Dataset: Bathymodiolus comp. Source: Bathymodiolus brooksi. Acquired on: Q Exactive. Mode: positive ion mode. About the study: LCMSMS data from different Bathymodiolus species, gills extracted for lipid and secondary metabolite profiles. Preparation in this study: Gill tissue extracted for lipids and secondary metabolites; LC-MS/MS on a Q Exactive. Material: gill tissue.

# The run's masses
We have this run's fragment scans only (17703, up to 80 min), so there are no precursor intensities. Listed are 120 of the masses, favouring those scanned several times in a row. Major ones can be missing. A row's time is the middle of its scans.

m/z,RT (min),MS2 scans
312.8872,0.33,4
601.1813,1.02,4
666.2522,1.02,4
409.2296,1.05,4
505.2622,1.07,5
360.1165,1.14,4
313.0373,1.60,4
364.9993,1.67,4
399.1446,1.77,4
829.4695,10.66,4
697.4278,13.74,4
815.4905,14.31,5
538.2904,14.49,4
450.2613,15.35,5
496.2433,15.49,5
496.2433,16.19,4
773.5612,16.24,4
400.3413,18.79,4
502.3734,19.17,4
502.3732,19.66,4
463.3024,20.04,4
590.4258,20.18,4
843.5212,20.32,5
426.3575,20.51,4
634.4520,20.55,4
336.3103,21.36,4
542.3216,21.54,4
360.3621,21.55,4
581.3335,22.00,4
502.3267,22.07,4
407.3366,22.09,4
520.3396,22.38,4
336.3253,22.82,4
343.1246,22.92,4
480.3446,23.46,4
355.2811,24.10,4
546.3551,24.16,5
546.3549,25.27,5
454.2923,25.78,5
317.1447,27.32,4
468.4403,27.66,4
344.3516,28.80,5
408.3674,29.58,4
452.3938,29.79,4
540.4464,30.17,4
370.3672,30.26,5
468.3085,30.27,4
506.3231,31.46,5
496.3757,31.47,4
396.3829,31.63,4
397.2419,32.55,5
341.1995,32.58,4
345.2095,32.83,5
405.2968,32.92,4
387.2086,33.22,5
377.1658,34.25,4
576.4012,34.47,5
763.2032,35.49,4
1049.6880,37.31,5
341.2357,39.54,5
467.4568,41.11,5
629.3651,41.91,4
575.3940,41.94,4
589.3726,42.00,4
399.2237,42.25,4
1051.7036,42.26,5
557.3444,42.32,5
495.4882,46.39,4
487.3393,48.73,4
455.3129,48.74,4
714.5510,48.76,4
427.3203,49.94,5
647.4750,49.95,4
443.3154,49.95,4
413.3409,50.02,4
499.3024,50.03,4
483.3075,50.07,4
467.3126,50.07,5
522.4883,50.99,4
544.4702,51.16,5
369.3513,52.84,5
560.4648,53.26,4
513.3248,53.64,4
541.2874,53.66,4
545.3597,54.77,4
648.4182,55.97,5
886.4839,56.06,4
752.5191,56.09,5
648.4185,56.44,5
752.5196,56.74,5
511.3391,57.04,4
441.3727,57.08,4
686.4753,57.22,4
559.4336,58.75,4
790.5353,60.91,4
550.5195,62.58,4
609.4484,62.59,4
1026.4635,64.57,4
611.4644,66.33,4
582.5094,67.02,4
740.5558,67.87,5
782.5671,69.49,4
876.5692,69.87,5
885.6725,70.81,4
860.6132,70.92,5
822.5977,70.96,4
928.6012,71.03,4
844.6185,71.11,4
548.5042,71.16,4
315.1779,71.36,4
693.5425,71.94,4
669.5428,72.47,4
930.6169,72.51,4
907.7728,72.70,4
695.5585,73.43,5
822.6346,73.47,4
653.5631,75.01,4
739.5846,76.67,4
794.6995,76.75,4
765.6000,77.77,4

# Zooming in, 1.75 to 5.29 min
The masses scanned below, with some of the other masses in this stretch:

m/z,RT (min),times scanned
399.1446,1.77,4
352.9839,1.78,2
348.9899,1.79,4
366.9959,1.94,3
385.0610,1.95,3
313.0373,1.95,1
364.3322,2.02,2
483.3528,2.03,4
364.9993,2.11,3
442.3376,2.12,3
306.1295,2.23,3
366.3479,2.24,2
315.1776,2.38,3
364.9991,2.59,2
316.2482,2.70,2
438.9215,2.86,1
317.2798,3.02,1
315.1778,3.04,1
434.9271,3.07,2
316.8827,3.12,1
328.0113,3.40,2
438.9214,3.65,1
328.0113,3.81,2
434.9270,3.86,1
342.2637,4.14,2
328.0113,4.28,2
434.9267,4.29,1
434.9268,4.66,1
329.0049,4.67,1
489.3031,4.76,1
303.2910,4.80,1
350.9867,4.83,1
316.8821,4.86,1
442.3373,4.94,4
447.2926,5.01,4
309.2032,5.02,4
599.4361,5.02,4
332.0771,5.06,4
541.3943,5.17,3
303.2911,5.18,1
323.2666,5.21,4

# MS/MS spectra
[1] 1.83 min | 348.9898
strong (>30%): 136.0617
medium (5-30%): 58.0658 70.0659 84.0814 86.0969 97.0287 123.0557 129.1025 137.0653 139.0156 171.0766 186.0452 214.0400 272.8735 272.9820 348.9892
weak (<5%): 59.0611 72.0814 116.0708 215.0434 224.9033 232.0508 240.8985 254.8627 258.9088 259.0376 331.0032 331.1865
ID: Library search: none. No confident formula. Low-mass fragments fit 136.0617 C5H6N5+, 123.0557 C6H7N2O+, 97.0287 C5H5O2+, 86.0969 C5H12N+, 84.0814 C5H10N+.

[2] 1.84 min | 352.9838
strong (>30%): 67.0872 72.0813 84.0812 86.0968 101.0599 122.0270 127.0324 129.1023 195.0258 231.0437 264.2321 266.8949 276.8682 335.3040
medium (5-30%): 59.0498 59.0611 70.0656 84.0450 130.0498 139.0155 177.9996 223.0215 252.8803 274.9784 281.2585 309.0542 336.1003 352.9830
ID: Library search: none. No confident formula. Low-mass fragments fit 129.1023 C6H13N2O+, 101.0599 C5H9O2+, 86.0968 C5H12N+, 84.0812 C5H10N+, 72.0813 C4H10N+.

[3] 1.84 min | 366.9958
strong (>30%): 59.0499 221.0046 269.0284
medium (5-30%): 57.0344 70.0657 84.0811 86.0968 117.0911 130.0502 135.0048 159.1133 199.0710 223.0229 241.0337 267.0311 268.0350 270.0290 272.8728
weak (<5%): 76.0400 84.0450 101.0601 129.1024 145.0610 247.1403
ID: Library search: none. No confident formula. Low-mass fragments fit 130.0502 C5H8NO3+, 117.0911 C6H13O2+, 86.0968 C5H12N+, 84.0811 C5H10N+, 70.0657 C4H8N+.

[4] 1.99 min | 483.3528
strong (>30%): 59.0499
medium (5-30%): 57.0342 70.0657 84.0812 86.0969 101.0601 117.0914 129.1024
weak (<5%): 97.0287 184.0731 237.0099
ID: [M+H]+ of C24H50O9; best candidate, uncertain: PPG (8), CC(O)COC(C)COC(C)COC(C)COC(C)COC(C)COC(C)COC(C)CO.
Structure candidates for C24H50O9 [M+H]+, most likely first: PPG (8), CC(O)COC(C)COC(C)COC(C)COC(C)COC(C)COC(C)COC(C)CO: 0.56; something else: 0.44

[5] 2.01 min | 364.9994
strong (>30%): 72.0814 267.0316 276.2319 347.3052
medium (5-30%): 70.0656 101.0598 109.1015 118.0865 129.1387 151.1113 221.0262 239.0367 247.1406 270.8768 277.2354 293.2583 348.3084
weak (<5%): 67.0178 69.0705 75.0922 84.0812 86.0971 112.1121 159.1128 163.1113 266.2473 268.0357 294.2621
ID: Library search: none. No confident formula. Low-mass fragments fit 129.1387 C7H17N2+, 118.0865 C5H12NO2+, 109.1015 C8H13+, 72.0814 C4H10N+, 70.0656 C4H8N+.

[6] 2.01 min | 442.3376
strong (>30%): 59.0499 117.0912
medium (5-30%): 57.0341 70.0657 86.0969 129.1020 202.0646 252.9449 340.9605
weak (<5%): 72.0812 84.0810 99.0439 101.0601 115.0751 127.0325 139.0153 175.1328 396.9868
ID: [M+NH4]+ of C21H44O8, probably PPG (7), CC(O)COC(C)COC(C)COC(C)COC(C)COC(C)COC(C)CO.
Structure candidates for C21H44O8 [M+NH4]+, most likely first: PPG (7), CC(O)COC(C)COC(C)COC(C)COC(C)COC(C)COC(C)CO: 0.73; something else: 0.27

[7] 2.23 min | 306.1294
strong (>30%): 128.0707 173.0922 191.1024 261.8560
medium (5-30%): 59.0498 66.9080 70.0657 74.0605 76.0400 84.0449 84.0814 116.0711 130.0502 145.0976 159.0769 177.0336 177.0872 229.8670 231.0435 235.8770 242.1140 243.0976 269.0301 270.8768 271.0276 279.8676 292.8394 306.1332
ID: C11H20N3O7+; most likely C11H19N3O7 as [M+H]+. No structure assigned.
Structure candidates for C11H19N3O7 [M+H]+, most likely first: NC(CCCC(NC(=O)CC(N)C(=O)O)C(=O)O)C(=O)O (in silico): 0.11; NC(CCCC(N)C(=O)NC(CC(=O)O)C(=O)O)C(=O)O (in silico): 0.03; something else: 0.86

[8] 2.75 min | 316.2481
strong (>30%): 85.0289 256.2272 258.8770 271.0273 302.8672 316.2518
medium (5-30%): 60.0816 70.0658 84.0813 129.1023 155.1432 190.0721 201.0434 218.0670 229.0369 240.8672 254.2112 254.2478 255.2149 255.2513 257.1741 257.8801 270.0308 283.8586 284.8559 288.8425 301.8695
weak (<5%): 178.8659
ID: Lipid: CAR 10:0 (C17H33NO4, [M+H]+). The spectrum gives chain length, not branching or attachment site.

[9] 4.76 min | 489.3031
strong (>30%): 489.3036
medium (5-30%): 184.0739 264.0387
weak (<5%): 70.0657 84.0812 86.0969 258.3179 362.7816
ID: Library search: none. No confident formula. Low-mass fragments fit 86.0969 C5H12N+, 84.0812 C5H10N+, 70.0657 C4H8N+.

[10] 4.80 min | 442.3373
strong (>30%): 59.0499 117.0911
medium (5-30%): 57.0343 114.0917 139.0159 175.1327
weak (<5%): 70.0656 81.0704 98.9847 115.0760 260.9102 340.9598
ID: [M+NH4]+ of C21H44O8, probably PPG (7), CC(O)COC(C)COC(C)COC(C)COC(C)COC(C)COC(C)CO. Likely class: Organooxygen compounds.
Structure candidates for C21H44O8 [M+NH4]+, most likely first: PPG (7), CC(O)COC(C)COC(C)COC(C)COC(C)COC(C)COC(C)CO: 0.83; CC(O)COCC(C)OCC(C)OCC(C)OCC(C)OCC(C)OCC(C)O: 0.03; something else: 0.14

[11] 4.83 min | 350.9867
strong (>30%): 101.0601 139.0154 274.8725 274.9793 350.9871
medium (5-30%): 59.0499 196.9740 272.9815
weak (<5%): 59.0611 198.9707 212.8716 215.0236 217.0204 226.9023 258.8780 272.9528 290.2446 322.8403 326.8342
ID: Composition C9H18Cl3NaO4P+; not identified further. What was isolated is the M+2 isotope of that ion.

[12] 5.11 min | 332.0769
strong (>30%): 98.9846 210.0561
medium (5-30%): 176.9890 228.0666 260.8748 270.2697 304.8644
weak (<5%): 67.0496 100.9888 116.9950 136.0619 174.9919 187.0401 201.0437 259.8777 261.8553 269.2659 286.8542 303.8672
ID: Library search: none. Ranked ion formulas (unconfirmed): C11H19NNaO7S+, score 0.51. If right, neutral C11H19NO7S, [M+Na]+.

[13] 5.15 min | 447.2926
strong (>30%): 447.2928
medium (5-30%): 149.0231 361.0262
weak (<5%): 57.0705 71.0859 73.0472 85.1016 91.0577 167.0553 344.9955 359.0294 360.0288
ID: Composition C21H44NaO8+; not identified further. This ion alone may not settle the call.

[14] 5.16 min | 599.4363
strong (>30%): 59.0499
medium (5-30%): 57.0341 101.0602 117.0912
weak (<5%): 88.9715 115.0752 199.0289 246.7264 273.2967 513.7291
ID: [M+H]+ of C30H62O11; a weak lead is CC(O)COC(C)COC(C)COC(C)COC(C)COCC(C)OCC(C)OCC(C)OCC(C)OCC(C)O or something close to it.

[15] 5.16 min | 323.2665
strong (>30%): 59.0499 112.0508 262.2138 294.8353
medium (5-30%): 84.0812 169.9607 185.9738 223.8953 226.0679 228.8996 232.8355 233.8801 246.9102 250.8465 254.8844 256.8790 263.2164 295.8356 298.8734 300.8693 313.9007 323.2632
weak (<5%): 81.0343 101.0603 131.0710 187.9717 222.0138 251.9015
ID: Tentative composition C17H36N2NaO2+.

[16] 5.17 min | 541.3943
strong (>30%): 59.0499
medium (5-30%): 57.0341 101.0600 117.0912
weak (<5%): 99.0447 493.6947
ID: [M+H]+ of C27H56O10, probably PPG (9), CC(O)COC(C)COC(C)COC(C)COC(C)COC(C)COC(C)COC(C)COC(C)CO.
Structure candidates for C27H56O10 [M+H]+, most likely first: PPG (9), CC(O)COC(C)COC(C)COC(C)COC(C)COC(C)COC(C)COC(C)COC(C)CO: 0.71; something else: 0.29

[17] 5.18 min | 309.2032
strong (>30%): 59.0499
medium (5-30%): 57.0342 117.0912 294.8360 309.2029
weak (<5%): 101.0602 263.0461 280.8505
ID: Tentative composition C16H30NaO4+. This spectrum alone may not be enough to confirm it.
Structure candidates for C16H30O4 [M+Na]+, most likely first: 2,2,4-Trimethyl-1,3-pentadienol diisobutyrate, CC(C)C(=O)OCC(C)(C)C(OC(=O)C(C)C)C(C)C: 0.37; (3-butanoyloxy-2,2,4-trimethylpentyl) butanoate, CCCC(=O)OCC(C)(C)C(OC(=O)CCC)C(C)C: 0.03; 2,4,4-trimethylpentane-1,3-diyl bis(2-methylpropanoate), CC(C)C(=O)OCC(C)C(OC(=O)C(C)C)C(C)(C)C: 0.03; something else: 0.57

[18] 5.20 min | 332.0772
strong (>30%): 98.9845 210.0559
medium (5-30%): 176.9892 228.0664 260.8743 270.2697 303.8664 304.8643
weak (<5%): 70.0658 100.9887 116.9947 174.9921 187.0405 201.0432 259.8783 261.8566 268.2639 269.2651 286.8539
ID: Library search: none. Ranked ion formulas (unconfirmed): C11H19NNaO7S+, score 0.14.

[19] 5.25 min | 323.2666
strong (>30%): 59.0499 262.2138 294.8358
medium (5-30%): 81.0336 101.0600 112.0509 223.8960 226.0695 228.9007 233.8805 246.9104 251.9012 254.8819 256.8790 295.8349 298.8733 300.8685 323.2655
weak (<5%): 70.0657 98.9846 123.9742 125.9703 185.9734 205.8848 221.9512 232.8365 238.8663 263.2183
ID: Tentative composition C17H36N2NaO2+.

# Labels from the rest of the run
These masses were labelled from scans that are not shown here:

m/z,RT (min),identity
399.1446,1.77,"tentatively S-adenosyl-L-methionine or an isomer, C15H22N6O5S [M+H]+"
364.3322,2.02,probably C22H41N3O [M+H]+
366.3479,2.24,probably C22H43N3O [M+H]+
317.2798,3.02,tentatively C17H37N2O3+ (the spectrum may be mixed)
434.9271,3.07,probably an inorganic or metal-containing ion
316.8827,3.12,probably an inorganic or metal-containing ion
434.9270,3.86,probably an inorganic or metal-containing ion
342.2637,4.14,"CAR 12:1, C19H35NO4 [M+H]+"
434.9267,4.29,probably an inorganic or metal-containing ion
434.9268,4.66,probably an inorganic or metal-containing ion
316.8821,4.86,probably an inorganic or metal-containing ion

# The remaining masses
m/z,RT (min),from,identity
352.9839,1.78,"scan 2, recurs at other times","not assigned (perhaps background, or a peak's tail)"
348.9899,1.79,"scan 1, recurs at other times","not assigned (perhaps background, or a peak's tail)"
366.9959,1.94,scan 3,not assigned
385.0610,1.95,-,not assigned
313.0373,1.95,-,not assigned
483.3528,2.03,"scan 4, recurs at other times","tentatively PPG (8), C24H50O9 [M+H]+, usually a lab contaminant (perhaps background, or a peak's tail)"
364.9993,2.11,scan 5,not assigned
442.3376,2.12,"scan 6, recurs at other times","likely PPG (7), C21H44O8 [M+NH4]+, usually a lab contaminant (perhaps background, or a peak's tail)"
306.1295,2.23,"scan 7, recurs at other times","probably C11H19N3O7 [M+H]+ (perhaps background, or a peak's tail)"
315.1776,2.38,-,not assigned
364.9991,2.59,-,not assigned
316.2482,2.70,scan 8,"CAR 10:0, C17H33NO4 [M+H]+"
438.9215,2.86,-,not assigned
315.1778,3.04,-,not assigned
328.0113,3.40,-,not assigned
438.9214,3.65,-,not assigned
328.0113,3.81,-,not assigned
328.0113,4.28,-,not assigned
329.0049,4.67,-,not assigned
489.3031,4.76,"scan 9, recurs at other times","not assigned (perhaps background, or a peak's tail)"
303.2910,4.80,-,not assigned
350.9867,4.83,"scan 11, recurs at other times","perhaps an isotope peak of C9H18Cl3NaO4P+ (perhaps background, or a peak's tail)"
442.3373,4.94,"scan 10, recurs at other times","likely PPG (7), C21H44O8 [M+NH4]+, usually a lab contaminant (perhaps background, or a peak's tail)"
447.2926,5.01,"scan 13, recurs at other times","probably C21H44NaO8+ (perhaps background, or a peak's tail)"
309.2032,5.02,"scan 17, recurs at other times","tentatively C16H30NaO4+ (perhaps background, or a peak's tail)"
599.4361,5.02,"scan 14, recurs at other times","tentatively CC(O)COC(C)COC(C)COC(C)COC(C)COCC(C)OCC(C)OCC(C)OCC(C)OCC(C)O or an isomer, C30H62O11 [M+H]+, usually a lab contaminant (perhaps background, or a peak's tail)"
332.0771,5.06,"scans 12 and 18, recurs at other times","not assigned (perhaps background, or a peak's tail)"
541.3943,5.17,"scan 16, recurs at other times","likely PPG (9), C27H56O10 [M+H]+, usually a lab contaminant (perhaps background, or a peak's tail)"
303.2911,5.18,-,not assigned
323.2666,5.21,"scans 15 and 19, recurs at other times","tentatively C17H36N2NaO2+ (perhaps background, or a peak's tail)"